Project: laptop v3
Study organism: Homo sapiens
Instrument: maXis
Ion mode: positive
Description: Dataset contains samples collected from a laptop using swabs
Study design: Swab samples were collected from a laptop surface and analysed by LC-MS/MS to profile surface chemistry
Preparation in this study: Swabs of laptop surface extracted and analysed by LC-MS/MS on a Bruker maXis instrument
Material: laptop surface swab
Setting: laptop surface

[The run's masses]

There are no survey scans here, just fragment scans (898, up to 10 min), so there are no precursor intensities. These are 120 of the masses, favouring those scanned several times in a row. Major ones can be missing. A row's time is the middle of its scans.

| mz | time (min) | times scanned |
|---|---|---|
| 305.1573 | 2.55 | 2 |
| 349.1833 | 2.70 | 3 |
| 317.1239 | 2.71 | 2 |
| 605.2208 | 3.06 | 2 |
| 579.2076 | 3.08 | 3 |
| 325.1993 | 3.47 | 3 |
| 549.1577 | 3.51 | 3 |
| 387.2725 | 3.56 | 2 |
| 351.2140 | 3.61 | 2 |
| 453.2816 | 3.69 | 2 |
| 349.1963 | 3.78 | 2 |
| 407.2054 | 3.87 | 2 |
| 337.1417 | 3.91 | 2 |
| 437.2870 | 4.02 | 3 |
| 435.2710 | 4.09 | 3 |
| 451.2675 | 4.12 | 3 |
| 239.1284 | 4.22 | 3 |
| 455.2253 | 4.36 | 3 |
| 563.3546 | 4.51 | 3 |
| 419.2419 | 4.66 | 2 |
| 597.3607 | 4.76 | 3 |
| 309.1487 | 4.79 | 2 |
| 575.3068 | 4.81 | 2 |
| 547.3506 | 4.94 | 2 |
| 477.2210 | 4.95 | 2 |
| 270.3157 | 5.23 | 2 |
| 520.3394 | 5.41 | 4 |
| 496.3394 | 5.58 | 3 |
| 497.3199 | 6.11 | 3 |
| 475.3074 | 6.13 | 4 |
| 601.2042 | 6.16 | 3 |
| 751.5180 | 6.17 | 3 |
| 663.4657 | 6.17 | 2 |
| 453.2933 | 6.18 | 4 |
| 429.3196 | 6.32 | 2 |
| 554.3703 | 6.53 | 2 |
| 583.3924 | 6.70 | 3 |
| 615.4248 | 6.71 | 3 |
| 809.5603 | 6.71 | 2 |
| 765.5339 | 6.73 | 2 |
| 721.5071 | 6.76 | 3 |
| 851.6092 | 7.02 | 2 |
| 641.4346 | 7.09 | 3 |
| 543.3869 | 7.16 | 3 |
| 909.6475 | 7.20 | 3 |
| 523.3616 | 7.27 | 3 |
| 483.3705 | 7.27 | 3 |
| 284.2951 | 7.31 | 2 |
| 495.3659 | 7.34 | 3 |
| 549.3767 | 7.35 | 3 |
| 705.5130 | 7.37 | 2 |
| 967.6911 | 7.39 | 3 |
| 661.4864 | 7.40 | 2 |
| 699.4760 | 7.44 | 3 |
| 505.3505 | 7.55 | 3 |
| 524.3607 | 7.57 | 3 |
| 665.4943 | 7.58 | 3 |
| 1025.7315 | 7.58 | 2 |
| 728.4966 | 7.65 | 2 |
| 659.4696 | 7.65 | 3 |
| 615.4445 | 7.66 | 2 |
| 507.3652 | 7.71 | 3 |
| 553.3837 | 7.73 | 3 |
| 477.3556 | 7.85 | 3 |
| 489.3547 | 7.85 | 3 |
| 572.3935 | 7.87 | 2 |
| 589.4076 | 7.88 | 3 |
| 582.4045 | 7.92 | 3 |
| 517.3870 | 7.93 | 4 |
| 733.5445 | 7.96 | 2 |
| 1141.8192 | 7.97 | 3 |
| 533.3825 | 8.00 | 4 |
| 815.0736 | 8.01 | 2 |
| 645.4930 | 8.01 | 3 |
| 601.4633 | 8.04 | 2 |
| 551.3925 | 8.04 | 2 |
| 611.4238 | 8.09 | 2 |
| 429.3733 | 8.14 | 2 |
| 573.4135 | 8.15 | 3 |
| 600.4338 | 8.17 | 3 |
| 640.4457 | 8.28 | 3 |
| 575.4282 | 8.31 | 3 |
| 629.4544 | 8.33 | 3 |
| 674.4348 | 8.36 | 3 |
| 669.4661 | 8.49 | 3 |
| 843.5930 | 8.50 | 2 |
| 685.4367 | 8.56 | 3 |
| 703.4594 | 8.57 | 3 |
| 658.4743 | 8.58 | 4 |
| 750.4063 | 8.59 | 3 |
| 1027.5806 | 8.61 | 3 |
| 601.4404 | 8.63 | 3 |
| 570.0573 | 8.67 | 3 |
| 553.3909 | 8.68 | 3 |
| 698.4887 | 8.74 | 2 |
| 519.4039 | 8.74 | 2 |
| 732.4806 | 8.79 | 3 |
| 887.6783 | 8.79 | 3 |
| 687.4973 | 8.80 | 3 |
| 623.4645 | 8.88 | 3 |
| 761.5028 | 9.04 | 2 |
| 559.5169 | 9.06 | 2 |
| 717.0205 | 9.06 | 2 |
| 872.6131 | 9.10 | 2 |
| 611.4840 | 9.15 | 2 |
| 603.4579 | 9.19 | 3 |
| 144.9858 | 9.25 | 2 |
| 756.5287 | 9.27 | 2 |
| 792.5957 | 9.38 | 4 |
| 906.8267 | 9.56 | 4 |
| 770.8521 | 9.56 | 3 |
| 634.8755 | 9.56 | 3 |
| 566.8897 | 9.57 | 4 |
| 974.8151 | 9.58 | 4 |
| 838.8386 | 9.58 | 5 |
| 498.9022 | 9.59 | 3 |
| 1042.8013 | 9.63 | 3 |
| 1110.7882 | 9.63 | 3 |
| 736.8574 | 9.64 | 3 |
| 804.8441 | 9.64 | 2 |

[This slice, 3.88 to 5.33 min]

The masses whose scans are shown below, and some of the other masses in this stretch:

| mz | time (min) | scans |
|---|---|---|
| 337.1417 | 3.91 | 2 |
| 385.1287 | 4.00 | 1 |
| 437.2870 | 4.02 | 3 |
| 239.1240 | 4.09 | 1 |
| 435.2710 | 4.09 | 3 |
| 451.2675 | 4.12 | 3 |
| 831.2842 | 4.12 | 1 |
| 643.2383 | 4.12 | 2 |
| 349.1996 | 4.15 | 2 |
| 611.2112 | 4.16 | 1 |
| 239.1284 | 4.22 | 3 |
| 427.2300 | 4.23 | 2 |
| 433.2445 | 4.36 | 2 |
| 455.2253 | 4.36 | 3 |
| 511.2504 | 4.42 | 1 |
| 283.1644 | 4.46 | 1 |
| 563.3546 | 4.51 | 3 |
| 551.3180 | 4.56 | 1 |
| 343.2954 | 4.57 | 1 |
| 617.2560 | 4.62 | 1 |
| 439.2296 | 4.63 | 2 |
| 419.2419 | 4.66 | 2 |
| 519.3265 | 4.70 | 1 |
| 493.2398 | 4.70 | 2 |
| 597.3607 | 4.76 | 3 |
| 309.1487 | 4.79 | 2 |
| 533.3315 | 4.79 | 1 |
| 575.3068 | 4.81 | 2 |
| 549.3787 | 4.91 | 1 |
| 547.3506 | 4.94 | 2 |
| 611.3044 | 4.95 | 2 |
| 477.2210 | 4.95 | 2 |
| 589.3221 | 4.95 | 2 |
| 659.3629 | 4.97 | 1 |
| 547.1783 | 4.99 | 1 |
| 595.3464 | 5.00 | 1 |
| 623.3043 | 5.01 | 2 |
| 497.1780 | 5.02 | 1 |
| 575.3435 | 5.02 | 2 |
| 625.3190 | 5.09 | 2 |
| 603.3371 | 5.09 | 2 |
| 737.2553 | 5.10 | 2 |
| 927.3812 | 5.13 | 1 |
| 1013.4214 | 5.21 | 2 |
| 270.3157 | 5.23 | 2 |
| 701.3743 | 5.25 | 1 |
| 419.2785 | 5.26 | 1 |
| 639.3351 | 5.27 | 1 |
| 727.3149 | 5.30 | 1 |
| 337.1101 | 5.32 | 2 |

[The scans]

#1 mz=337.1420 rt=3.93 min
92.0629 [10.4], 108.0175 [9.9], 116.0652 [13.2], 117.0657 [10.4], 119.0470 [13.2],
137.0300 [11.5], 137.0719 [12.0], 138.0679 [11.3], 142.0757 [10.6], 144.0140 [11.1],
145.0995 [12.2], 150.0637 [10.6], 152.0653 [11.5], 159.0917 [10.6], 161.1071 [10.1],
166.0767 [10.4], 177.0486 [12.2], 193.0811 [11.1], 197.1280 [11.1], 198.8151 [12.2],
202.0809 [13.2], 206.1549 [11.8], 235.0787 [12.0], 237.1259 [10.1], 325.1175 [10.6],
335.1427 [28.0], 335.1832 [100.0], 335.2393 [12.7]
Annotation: The ion is C19H22NaO4+. This ion alone may not settle the call. Some main peaks are unassigned, so the spectrum may be mixed.

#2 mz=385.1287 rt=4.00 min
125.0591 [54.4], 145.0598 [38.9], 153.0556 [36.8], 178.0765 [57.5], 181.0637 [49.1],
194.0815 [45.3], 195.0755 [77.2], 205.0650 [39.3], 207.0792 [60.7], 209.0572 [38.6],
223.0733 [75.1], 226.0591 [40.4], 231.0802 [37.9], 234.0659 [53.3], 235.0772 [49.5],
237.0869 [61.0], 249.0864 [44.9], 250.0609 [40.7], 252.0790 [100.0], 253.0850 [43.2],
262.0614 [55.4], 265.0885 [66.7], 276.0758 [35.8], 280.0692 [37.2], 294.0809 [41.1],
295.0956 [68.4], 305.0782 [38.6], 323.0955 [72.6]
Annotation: C21H21O7+; most likely C21H20O7 as [M+H]+. No structure assigned.

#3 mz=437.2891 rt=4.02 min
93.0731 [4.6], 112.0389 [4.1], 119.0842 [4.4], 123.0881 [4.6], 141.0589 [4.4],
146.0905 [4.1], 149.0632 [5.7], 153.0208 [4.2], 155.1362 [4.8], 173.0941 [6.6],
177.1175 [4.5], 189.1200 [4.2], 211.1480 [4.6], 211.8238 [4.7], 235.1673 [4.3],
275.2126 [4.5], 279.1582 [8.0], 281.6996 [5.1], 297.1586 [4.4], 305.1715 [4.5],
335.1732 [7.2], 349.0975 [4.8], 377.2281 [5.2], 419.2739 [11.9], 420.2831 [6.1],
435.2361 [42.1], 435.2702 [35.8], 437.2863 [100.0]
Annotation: Tentative composition C25H41O6+.

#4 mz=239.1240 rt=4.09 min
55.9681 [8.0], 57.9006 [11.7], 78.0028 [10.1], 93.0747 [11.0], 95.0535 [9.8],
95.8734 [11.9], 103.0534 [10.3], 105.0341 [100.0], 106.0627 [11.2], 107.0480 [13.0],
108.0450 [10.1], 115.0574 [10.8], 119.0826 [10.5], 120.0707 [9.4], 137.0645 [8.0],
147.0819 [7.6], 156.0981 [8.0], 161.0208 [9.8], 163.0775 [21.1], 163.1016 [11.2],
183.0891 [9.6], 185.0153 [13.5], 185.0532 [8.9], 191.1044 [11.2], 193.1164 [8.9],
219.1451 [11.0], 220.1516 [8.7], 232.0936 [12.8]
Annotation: Formula: undetermined. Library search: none.

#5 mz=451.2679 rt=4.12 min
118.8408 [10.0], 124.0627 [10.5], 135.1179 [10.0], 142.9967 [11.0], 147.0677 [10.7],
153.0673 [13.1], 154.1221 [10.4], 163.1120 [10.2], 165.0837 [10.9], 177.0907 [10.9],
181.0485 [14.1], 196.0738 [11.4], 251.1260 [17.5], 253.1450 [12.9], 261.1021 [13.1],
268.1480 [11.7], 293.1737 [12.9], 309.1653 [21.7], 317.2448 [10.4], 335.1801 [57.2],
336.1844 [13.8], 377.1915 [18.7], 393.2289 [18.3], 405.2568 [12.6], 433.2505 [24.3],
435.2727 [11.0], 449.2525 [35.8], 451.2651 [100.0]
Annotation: Low-mass fragments fit 163.1120 C11H15O+, 142.9967 C5H3O5+. Formula: undetermined. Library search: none.

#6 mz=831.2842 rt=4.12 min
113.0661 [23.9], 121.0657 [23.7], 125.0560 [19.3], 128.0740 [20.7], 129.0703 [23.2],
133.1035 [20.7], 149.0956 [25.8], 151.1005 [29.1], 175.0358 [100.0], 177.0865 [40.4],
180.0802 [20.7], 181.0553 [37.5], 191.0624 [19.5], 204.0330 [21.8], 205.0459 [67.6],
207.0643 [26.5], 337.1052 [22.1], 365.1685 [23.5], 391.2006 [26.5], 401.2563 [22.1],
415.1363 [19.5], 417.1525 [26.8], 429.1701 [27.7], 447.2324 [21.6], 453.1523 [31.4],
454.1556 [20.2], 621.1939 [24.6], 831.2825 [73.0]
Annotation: Tentative composition C42H48NaO16+. The call may need more than this one scan.
Peak formulas, by exact mass:
- 831.2825 C42H48NaO16+ precursor
- 391.2006 C27H28NaO+
- 207.0643 C11H11O4+
- 205.0459 C9H10NaO4+
- 175.0358 C8H8NaO3+
- 149.0956 C10H13O+
- 129.0703 C10H9+
- 121.0657 C8H9O+
Candidates for C42H48O16 [M+Na]+, with the chance of each:
- COc1cc(C(O)C(CO)Oc2c(OC)cc(C(O)C(CO)Oc3c(OC)cc(C4Oc5c(OC)cc(C=CC=O)cc5C4CO)cc3OC)cc2OC)ccc1O 13%
- COc1cc(C(O)C(CO)Oc2c(OC)cc(C3Oc4c(OC)cc(C=CC=O)cc4C3CO)cc2OC)ccc1OC(CO)C(O)c1cc(OC)c(O)c(OC)c1 (in silico) 4%
- not listed 83%

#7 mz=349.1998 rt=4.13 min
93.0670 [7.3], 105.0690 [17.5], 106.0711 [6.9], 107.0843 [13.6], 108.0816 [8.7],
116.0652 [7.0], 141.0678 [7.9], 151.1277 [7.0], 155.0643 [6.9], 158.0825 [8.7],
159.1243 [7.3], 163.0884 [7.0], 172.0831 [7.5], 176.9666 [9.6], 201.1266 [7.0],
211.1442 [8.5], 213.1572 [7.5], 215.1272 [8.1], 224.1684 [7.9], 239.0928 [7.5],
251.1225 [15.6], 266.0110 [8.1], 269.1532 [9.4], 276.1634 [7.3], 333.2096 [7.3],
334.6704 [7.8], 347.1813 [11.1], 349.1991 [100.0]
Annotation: Tentative composition C20H29O5+. This scan alone may not settle the call.

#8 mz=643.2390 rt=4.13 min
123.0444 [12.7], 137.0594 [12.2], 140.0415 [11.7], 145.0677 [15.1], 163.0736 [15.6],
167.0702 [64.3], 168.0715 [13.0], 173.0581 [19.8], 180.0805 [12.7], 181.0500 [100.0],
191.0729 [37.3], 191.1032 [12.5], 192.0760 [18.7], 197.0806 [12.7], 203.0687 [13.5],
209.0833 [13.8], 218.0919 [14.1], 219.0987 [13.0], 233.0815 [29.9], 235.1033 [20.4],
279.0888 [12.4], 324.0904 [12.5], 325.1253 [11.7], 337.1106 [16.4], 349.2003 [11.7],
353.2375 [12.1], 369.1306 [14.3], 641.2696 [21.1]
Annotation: The ion is C33H39O13+. This scan alone may not settle the call.

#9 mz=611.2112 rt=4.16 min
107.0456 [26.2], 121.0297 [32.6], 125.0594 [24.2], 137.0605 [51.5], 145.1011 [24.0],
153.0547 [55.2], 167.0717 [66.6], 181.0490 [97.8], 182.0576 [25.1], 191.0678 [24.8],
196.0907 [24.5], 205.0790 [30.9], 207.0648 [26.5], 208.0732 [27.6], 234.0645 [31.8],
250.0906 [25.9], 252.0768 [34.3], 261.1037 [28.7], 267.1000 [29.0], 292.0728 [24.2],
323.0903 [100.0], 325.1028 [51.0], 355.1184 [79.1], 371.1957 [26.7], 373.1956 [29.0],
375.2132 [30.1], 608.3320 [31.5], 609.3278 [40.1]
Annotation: Low-mass fragments fit 145.1011 C11H13+, 137.0605 C8H9O2+. Formula: undetermined. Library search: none.

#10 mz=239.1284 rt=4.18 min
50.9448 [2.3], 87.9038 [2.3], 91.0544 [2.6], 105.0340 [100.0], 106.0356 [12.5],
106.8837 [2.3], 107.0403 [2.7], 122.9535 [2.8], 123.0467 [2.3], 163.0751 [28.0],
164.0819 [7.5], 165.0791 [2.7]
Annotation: C13H19O4+; most likely C13H18O4 as [M+H]+. No structure assigned. Class: Benzene and substituted derivatives. This scan alone may not settle the call.
Peak formulas, by exact mass:
- 163.0751 C10H11O2+ (C3H8O2 lost)
- 105.0340 C7H5O+
Candidates for C13H18O4 [M+H]+, with the chance of each:
- 1-(2-hydroxypropoxy)propan-2-yl benzoate, CC(O)COCC(C)OC(=O)c1ccccc1 6%
- 2-(2-hydroxypropoxy)propyl benzoate, CC(O)COC(C)COC(=O)c1ccccc1 5%
- 3-(3-hydroxypropoxy)propyl benzoate, O=C(OCCCOCCCO)c1ccccc1 4%
- not listed 85%

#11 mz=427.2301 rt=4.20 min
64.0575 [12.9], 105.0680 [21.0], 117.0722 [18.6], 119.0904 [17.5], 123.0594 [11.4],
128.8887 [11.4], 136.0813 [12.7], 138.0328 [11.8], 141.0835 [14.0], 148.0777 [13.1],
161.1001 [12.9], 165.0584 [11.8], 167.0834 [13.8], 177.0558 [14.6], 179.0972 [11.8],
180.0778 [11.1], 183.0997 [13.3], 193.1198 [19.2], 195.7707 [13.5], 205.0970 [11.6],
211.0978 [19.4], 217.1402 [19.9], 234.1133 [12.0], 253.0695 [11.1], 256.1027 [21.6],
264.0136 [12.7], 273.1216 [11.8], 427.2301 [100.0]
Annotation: Tentative composition C20H36NaO8+. This ion alone may not settle the call. Some main peaks are unassigned, so the spectrum may be mixed.

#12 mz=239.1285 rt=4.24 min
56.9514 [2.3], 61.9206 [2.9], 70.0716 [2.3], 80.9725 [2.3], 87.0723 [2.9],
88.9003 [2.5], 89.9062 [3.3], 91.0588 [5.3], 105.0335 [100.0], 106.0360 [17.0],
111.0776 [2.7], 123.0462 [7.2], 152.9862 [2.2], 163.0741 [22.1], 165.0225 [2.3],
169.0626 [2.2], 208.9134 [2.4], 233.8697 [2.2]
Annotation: C13H19O4+; most likely C13H18O4 as [M+H]+. No structure assigned. This scan alone may not settle the call.
Peak formulas, by exact mass:
- 105.0335 C7H5O+

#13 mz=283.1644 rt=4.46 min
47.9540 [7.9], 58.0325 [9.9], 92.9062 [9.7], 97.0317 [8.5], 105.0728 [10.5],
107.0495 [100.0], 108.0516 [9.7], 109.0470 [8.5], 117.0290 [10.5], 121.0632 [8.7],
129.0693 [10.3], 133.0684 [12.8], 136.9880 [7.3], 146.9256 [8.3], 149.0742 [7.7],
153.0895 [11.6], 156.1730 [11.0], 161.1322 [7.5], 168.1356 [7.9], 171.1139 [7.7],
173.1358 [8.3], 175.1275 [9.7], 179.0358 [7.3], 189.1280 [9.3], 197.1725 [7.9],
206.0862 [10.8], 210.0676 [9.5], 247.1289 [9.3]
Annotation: Low-mass fragments fit 129.0693 C10H9+, 107.0495 C7H7O+. Tentative formulas, best first: C14H23N2O4+ 0.08. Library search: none.

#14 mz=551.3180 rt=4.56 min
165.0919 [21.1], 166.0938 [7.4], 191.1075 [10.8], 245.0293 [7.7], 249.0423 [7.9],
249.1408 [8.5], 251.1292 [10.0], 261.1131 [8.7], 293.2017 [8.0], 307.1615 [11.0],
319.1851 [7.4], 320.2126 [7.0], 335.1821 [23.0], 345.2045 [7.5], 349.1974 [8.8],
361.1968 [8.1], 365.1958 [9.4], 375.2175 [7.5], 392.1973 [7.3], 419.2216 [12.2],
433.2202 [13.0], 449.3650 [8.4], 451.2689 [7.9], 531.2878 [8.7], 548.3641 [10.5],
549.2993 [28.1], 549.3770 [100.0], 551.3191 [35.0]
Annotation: Low-mass fragments fit 165.0919 C10H13O2+. Formula: undetermined. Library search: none.

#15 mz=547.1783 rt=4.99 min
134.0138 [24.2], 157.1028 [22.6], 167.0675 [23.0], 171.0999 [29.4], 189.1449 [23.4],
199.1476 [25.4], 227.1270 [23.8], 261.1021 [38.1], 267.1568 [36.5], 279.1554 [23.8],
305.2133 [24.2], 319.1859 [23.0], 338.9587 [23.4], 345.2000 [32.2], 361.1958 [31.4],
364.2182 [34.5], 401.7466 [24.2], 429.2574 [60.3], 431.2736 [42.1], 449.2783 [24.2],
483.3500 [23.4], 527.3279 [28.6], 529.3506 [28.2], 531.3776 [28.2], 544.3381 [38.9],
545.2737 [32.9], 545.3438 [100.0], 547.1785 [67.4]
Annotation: Tentative composition C25H32NaO12+.

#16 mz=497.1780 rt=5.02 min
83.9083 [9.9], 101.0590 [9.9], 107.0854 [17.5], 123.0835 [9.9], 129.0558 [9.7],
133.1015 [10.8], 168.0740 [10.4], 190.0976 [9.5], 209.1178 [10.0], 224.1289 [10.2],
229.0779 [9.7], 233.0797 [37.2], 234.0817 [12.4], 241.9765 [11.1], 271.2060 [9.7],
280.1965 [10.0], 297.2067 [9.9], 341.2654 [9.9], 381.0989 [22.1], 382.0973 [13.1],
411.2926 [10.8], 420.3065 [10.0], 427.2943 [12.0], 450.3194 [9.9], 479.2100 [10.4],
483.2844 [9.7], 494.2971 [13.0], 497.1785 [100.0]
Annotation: Low-mass fragments fit 133.1015 C10H13+, 107.0854 C8H11+. Formula: undetermined. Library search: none.

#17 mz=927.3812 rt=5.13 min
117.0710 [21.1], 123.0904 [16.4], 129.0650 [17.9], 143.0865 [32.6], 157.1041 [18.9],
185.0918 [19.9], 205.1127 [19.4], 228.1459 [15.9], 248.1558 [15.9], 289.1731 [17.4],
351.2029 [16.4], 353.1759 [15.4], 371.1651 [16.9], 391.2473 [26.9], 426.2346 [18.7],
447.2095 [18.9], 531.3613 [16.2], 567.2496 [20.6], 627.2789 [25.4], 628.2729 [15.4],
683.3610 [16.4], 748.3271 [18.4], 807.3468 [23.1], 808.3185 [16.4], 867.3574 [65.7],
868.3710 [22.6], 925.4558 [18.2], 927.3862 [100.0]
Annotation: Precursor loses C2H4O2 to 867.3574. Low-mass fragments fit 143.0865 C11H11+, 129.0650 C5H9N2O2+. Formula: undetermined. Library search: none.

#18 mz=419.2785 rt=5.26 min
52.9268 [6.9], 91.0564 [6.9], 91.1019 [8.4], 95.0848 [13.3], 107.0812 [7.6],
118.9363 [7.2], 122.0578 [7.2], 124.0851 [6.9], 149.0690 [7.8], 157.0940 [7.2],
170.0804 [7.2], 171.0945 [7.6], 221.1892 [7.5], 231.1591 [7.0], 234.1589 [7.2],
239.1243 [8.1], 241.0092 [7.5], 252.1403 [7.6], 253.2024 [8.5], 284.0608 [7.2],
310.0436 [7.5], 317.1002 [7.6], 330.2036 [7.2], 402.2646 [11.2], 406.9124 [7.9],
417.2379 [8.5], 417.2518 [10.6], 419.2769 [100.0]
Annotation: Tentative composition C25H39O5+.

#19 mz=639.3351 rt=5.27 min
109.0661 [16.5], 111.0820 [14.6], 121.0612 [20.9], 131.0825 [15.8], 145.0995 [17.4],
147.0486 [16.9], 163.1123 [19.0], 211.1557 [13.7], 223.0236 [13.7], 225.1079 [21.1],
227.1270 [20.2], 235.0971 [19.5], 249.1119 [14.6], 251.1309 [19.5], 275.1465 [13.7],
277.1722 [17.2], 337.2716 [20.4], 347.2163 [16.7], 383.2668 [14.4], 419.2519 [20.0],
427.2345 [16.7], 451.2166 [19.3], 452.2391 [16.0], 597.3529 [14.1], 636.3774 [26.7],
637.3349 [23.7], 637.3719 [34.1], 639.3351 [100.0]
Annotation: Tentative composition C31H52NaO12+. This ion alone may not settle the call.

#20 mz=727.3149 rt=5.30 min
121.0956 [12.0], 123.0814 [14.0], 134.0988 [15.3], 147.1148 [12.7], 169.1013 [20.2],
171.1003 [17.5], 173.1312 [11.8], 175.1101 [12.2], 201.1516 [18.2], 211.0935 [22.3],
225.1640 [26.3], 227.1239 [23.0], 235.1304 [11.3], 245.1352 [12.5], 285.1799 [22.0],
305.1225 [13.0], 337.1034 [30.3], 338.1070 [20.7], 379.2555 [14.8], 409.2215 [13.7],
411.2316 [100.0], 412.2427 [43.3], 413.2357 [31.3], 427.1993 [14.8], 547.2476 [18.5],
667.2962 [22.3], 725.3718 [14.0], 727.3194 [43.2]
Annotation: Precursor loses C2H4O2 to 667.2962. Low-mass fragments fit 169.1013 C13H13+, 123.0814 C8H11O+. Formula: undetermined. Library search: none.

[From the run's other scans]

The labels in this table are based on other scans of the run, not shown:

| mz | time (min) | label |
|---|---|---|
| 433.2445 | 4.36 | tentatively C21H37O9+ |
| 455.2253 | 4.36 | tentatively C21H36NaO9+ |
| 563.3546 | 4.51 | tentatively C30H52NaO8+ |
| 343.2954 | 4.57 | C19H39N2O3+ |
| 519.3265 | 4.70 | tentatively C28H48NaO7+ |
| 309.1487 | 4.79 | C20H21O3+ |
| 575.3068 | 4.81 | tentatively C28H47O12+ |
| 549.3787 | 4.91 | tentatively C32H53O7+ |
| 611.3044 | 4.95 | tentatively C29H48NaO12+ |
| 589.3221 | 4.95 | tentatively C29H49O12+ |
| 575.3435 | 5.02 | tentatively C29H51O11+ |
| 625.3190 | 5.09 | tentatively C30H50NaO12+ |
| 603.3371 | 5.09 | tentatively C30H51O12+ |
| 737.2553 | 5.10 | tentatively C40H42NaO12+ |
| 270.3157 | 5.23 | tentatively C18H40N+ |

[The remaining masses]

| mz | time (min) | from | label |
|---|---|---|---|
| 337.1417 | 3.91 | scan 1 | probably C19H22NaO4+ (the spectrum may be mixed) |
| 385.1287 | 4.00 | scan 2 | probably C21H20O7 [M+H]+ |
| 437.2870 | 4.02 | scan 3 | tentatively C25H41O6+ |
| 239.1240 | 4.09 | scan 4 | unknown |
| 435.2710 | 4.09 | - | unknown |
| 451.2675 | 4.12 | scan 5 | unknown |
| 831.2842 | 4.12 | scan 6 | tentatively C42H48NaO16+ |
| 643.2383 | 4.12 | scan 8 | probably C33H39O13+ |
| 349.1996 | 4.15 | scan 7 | tentatively C20H29O5+ |
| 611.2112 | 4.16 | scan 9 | unknown |
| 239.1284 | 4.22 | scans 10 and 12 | probably C13H18O4 [M+H]+ |
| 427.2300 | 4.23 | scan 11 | tentatively C20H36NaO8+ (the spectrum may be mixed) |
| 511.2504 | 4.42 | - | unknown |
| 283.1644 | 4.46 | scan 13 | unknown |
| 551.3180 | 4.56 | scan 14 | unknown |
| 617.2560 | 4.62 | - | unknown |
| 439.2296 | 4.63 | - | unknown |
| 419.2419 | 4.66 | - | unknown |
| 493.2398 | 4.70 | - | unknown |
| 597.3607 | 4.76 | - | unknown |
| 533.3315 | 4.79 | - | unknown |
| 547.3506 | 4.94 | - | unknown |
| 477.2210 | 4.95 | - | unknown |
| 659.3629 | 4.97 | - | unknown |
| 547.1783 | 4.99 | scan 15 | tentatively C25H32NaO12+ |
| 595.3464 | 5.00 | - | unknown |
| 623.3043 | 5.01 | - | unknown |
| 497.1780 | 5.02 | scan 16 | unknown |
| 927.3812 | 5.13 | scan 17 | unknown |
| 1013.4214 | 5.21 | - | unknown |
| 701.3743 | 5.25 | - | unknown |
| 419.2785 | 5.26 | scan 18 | tentatively C25H39O5+ |
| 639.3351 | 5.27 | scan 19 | tentatively C31H52NaO12+ |
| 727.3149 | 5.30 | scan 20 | unknown |
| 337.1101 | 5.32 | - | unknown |